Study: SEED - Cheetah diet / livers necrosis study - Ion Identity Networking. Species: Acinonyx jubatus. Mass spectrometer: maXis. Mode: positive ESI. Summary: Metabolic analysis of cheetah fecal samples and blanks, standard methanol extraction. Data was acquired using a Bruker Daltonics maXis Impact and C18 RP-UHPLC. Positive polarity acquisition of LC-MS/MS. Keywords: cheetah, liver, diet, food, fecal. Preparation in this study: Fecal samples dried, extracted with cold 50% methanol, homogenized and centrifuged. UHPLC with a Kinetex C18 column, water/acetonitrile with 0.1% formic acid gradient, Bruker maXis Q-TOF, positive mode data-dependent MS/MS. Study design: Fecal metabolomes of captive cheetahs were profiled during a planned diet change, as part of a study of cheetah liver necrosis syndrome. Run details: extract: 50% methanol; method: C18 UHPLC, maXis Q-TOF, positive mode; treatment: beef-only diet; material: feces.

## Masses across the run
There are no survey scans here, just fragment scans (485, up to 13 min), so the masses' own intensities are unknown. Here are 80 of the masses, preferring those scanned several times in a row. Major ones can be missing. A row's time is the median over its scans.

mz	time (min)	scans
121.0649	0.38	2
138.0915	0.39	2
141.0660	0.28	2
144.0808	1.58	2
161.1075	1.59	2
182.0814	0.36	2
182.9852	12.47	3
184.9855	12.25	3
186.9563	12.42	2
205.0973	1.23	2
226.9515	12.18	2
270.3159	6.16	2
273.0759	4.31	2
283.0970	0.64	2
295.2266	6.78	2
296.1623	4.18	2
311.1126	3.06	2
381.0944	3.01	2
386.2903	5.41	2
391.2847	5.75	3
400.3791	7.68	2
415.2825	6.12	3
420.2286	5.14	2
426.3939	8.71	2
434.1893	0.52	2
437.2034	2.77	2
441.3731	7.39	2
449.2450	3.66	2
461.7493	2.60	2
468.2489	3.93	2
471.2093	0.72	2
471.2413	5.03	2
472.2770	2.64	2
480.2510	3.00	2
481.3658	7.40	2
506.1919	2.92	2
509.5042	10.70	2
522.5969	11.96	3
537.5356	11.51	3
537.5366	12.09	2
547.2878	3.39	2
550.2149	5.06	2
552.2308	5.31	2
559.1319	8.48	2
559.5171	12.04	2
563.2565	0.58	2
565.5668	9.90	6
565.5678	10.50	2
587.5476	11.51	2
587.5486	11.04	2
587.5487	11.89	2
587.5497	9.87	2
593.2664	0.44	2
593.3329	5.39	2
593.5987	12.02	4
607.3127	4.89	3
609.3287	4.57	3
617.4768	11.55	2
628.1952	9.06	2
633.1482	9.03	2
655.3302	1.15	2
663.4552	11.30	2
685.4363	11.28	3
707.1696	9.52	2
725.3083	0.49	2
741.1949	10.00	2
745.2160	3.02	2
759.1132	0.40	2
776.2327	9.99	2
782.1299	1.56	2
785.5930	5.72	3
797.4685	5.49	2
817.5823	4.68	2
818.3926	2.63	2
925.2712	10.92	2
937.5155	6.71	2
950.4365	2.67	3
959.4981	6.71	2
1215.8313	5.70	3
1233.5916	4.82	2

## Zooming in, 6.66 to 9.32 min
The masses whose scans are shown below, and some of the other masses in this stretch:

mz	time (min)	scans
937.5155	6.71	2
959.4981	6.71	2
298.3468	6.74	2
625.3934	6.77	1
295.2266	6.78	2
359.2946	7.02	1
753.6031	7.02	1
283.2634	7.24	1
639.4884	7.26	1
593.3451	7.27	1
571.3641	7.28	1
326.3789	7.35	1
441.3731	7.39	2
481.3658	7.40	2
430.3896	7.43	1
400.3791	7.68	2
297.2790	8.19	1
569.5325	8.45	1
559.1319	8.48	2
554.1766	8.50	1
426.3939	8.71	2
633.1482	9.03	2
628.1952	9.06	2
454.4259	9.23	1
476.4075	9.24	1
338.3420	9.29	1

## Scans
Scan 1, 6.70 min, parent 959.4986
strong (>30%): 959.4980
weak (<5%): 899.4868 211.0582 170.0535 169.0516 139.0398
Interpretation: Tentative composition C49H76NaO17+. A better scan would help confirm this.

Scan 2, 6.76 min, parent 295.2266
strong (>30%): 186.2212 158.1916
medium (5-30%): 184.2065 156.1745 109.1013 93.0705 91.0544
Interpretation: Tentative composition C18H31O3+. A better scan would help confirm this. Much of the strong signal is not assigned to this ion.

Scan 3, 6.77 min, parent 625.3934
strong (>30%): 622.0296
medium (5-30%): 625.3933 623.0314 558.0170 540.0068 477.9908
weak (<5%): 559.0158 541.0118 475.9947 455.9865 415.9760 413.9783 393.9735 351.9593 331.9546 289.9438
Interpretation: Tentative composition C34H57O10+. This spectrum alone may not be enough to confirm it. Much of the strong signal is not assigned to this ion.

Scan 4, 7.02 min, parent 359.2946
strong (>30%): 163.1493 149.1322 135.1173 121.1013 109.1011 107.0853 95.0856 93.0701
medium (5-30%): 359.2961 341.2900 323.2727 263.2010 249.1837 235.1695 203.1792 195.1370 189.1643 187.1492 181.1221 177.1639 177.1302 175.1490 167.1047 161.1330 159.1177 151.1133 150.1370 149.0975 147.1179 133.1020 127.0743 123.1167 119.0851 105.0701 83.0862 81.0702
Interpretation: [M+H-H2O]+ of C24H40O3; best candidate, uncertain: Lithocholic acid, CC(CCC(=O)O)C1CCC2C3CCC4CC(O)CCC4(C)C3CCC12C. Estimated probability 0.60. Class: Steroids and steroid derivatives.
Peak assignments:
  81.0702 C6H9+
  83.0862 C6H11+
  93.0701 C7H9+
  95.0856 C7H11+
  105.0701 C8H9+
  107.0853 C8H11+
  109.1011 C8H13+
  119.0851 C9H11+
  121.1013 C9H13+
  123.1167 C9H15+
  133.1020 C10H13+
  135.1173 C10H15+
  147.1179 C11H15+
  149.1322 C11H17+
  159.1177 C12H15+
  161.1330 C12H17+
  175.1490 C13H19+
  177.1639 C13H21+
  181.1221 C11H17O2+
  187.1492 C14H19+
  189.1643 C14H21+
  203.1792 C15H23+
  235.1695 C15H23O2+
  263.2010 C17H27O2+ (loss of C7H12)
  323.2727 C24H35+ (loss of 2 H2O)
  359.2961 C24H39O2+ (precursor)
Possible structures for C24H40O3 [M+H-H2O]+ (probability):
  Lithocholic acid, CC(CCC(=O)O)C1CCC2C3CCC4CC(O)CCC4(C)C3CCC12C, p=60%
  CC(CCC(=O)O)C1CCC2C3CCC4CCCC(O)C4(C)C3CCC12C, p=4%
  7alpha-Hydroxy-5beta-cholan-24-oic Acid, CC(CCC(=O)O)C1CCC2C3C(O)CC4CCCCC4(C)C3CCC12C, p=3%
  other, p=33%

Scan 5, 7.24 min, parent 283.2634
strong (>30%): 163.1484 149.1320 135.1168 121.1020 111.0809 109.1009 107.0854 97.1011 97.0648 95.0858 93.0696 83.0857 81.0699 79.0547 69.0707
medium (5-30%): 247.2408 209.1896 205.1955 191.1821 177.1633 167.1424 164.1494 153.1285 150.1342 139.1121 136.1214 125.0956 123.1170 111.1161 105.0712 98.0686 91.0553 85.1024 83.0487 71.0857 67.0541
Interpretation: Likely formula C18H34O2 ([M+H]+, ion C18H35O2+). Estimated probability 0.86. Class: Fatty Acyls.
Peak assignments:
  67.0541 C5H7+
  69.0707 C5H9+
  71.0857 C5H11+
  79.0547 C6H7+
  81.0699 C6H9+
  83.0487 C5H7O+
  83.0857 C6H11+
  93.0696 C7H9+
  95.0858 C7H11+
  97.0648 C6H9O+
  97.1011 C7H13+
  107.0854 C8H11+
  109.1009 C8H13+
  111.0809 C7H11O+
  111.1161 C8H15+
  121.1020 C9H13+
  123.1170 C9H15+
  125.0956 C8H13O+
  135.1168 C10H15+
  139.1121 C9H15O+
  149.1320 C11H17+
  167.1424 C11H19O+
  205.1955 C15H25+
  209.1896 C14H25O+ (loss of C4H10O)

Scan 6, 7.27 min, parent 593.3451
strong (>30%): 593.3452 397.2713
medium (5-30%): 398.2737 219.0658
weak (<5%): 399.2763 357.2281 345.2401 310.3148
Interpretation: Likely formula C34H50O7 ([M+Na]+, ion C34H50NaO7+). Estimated probability 0.95.
Peak assignments:
  219.0658 C12H11O4+
  345.2401 C20H34NaO3+
  397.2713 C24H38NaO3+
  593.3452 C34H50NaO7+ (precursor)

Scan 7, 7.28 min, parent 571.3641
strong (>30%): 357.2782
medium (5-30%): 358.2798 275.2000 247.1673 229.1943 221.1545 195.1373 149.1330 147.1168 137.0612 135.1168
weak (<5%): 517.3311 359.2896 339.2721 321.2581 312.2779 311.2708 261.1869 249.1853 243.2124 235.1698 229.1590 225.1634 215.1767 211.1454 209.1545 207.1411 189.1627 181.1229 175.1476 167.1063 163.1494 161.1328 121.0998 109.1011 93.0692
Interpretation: Appears at about the same time as scan 6, and the two masses fit one molecule, C34H50O7, as [M+Na]+ there and [M+H]+ here. So this ion is probably C34H51O7+.
Peak assignments:
  135.1168 C10H15+
  147.1168 C11H15+
  149.1330 C11H17+
  175.1476 C13H19+
  181.1229 C11H17O2+
  195.1373 C12H19O2+
  221.1545 C14H21O2+
  229.1943 C17H25+
  275.2000 C18H27O2+
  357.2782 C24H37O2+

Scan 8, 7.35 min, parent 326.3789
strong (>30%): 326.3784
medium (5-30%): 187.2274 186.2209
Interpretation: [M]+ of C22H48N: Didecyl-dimethylammonium, CCCCCCCCCC[N+](C)(C)CCCCCCCCCC, or an isomer much like it. Estimated probability 0.96. Class: Organonitrogen compounds.
Peak assignments:
  186.2209 C12H28N+
  326.3784 C22H48N+ (precursor)

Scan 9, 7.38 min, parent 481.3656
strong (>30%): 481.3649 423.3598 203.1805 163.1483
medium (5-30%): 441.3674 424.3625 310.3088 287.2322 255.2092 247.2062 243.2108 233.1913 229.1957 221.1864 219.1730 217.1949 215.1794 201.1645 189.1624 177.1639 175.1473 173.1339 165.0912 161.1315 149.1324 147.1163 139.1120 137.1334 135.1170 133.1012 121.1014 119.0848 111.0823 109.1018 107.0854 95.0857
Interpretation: Likely formula C30H50O3 ([M+Na]+, ion C30H50NaO3+). Estimated probability 0.86.
Peak assignments:
  95.0857 C7H11+
  107.0854 C8H11+
  109.1018 C8H13+
  119.0848 C9H11+
  121.1014 C9H13+
  133.1012 C10H13+
  135.1170 C10H15+
  137.1334 C10H17+
  139.1120 C9H15O+
  147.1163 C11H15+
  149.1324 C11H17+
  163.1483 C12H19+
  165.0912 C10H13O2+
  175.1473 C13H19+
  177.1639 C13H21+
  201.1645 C15H21+
  203.1805 C15H23+
  215.1794 C16H23+
  217.1949 C16H25+
  219.1730 C13H24NaO+
  229.1957 C17H25+
  243.2108 C18H27+
  247.2062 C17H27O+
  423.3598 C28H48NaO+ (loss of C2H2O2)
  481.3649 C30H50NaO3+ (precursor)

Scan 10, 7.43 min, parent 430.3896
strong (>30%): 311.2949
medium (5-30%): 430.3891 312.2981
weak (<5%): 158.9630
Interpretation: Tentatively bis(2-hydroxyethyl)-methyl-(2-octadecanoyloxyethyl)azanium, CCCCCCCCCCCCCCCCCC(=O)OCC[N+](C)(CCO)CCO or a related isomer (C25H52NO4, [M]+). Estimated probability 0.62.
Peak assignments:
  311.2949 C20H39O2+
  430.3891 C25H52NO4+ (precursor)

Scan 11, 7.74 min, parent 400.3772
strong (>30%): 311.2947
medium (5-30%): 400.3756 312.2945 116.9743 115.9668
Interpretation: Tentative composition C24H50NO3+. Estimated probability 0.90.
Peak assignments:
  311.2947 C20H39O2+ (loss of C4H11NO)
  400.3756 C24H50NO3+ (precursor)
Possible structures for C24H50NO3 [M]+ (probability):
  2-hydroxyethyl-dimethyl-(2-octadecanoyloxyethyl)azanium, CCCCCCCCCCCCCCCCCC(=O)OCC[N+](C)(C)CCO, p=42%
  other, p=58%

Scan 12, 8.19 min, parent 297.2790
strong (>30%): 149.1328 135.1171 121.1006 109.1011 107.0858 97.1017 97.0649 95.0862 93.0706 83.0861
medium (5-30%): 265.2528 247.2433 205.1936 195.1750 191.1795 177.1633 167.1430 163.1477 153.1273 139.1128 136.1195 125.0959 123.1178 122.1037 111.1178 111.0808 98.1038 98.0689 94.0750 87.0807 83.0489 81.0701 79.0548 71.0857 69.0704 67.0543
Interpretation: Likely formula C19H36O2 ([M+H]+, ion C19H37O2+). Estimated probability 0.83.
Peak assignments:
  67.0543 C5H7+
  69.0704 C5H9+
  71.0857 C5H11+
  79.0548 C6H7+
  81.0701 C6H9+
  83.0489 C5H7O+
  83.0861 C6H11+
  87.0807 C5H11O+
  93.0706 C7H9+
  95.0862 C7H11+
  97.0649 C6H9O+
  97.1017 C7H13+
  107.0858 C8H11+
  109.1011 C8H13+
  111.0808 C7H11O+
  111.1178 C8H15+
  121.1006 C9H13+
  123.1178 C9H15+
  125.0959 C8H13O+
  135.1171 C10H15+
  139.1128 C9H15O+
  149.1328 C11H17+
  153.1273 C10H17O+
  163.1477 C12H19+
  167.1430 C11H19O+
  195.1750 C13H23O+
  265.2528 C18H33O+ (loss of CH4O)

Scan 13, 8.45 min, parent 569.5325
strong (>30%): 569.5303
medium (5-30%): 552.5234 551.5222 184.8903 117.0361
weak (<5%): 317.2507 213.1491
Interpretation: Likely inorganic or metal-containing ion. A better scan would help confirm this. Estimated probability 0.78.

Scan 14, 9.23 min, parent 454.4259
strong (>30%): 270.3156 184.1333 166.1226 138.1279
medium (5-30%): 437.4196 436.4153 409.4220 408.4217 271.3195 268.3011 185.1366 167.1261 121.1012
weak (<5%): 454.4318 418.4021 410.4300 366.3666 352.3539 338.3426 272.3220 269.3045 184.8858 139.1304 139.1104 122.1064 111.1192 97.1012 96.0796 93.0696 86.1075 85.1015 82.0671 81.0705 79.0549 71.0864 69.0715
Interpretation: Tentatively 10-(octadecylamino)-10-oxodecanoic acid, CCCCCCCCCCCCCCCCCCNC(=O)CCCCCCCCC(=O)O or a related isomer (C28H55NO3, [M+H]+). Estimated probability 0.69. Class: Fatty Acyls.
Peak assignments:
  85.1015 C6H13+
  121.1012 C9H13+
  138.1279 C9H16N+
  166.1226 C10H16NO+
  184.1333 C10H18NO2+
  270.3156 C18H40N+
  408.4217 C27H54NO+ (loss of CH2O2)
  436.4153 C28H54NO2+ (loss of H2O)

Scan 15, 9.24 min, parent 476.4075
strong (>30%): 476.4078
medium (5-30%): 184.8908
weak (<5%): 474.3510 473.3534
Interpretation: Comes out with scan 14, and together they fit one molecule, C28H55NO3, as [M+H]+ there and [M+Na]+ here. The ion is then C28H55NNaO3+.

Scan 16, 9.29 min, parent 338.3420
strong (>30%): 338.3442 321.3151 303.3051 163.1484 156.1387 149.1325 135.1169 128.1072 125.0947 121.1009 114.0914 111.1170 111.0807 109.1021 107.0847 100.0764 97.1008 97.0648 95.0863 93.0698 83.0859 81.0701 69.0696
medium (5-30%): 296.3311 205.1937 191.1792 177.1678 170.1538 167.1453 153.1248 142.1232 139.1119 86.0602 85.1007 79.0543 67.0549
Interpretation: Precursor loses NH3 to 321.3151, H2O + NH3 to 303.3051, C2H2O to 296.3311. Ranked ion formulas (unconfirmed): C22H44NO+, score 0.82. Top candidate: [M+H]+ of C22H43NO. Assuming C22H44NO+: fragment formulas: 321.3151 C22H41O+, 303.3051 C22H39+, 296.3311 C20H42N+, 170.1538 C10H20NO+, 163.1484 C12H19+, 156.1387 C9H18NO+, 149.1325 C11H17+, 142.1232 C8H16NO+, 139.1119 C9H15O+, 135.1169 C10H15+, 128.1072 C7H14NO+, 121.1009 C9H13+, 114.0914 C6H12NO+, 111.1170 C8H15+, 111.0807 C7H11O+, 109.1021 C8H13+, 107.0847 C8H11+, 100.0764 C5H10NO+, 97.1008 C7H13+, 97.0648 C6H9O+, 95.0863 C7H11+, 93.0698 C7H9+, 86.0602 C4H8NO+, 85.1007 C6H13+, 83.0859 C6H11+, 81.0701 C6H9+, 79.0543 C6H7+, 69.0696 C5H9+, 67.0549 C5H7+.

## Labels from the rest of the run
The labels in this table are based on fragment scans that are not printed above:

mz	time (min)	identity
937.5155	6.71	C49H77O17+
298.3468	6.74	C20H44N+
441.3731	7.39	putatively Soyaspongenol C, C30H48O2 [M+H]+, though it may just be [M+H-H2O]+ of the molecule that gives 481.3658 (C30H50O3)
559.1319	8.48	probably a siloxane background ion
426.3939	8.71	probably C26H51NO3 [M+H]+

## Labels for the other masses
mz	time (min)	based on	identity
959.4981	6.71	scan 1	tentatively C49H76NaO17+
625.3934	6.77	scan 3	tentatively C34H57O10+ (the spectrum may be mixed)
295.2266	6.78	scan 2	tentatively C18H31O3+ (the spectrum may be mixed)
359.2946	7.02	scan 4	tentatively Lithocholic acid, C24H40O3 [M+H-H2O]+
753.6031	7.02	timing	probably [2M+H]+ of the molecule that gives 359.2946 (tentatively Lithocholic acid)
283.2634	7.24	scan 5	probably C18H34O2 [M+H]+
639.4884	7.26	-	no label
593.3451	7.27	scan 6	probably C34H50O7 [M+Na]+
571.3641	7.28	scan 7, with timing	probably [M+H]+ of the molecule that gives 593.3451 (C34H50O7)
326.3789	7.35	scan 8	Didecyl-dimethylammonium or an isomer, C22H48N [M]+, usually a lab contaminant
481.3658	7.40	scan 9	probably C30H50O3 [M+Na]+
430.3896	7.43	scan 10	tentatively bis(2-hydroxyethyl)-methyl-(2-octadecanoyloxyethyl)azanium or an isomer, C25H52NO4 [M]+, usually a lab contaminant
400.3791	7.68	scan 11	tentatively C24H50NO3+
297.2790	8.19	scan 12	probably C19H36O2 [M+H]+
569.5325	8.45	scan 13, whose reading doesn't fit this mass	no label
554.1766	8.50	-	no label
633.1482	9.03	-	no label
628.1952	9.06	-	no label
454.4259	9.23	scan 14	tentatively 10-(octadecylamino)-10-oxodecanoic acid or an isomer, C28H55NO3 [M+H]+, usually a lab contaminant
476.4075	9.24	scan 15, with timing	probably [M+Na]+ of the molecule that gives 454.4259 (tentatively 10-(octadecylamino)-10-oxodecanoic acid or an isomer), usually a lab contaminant
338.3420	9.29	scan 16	no label

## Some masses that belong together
- At 7.02 min, 2 masses probably come from one molecule, tentatively Lithocholic acid (C24H40O3): 359.2946 [M+H-H2O]+ and 753.6031 [2M+H]+.
- At 7.27 min, 2 masses probably come from one molecule, C34H50O7: 593.3451 [M+Na]+ and 571.3641 [M+H]+.
- At 9.23 min, 2 masses probably come from one molecule, tentatively 10-(octadecylamino)-10-oxodecanoic acid or an isomer (C28H55NO3), usually a lab contaminant: 454.4259 [M+H]+ and 476.4075 [M+Na]+.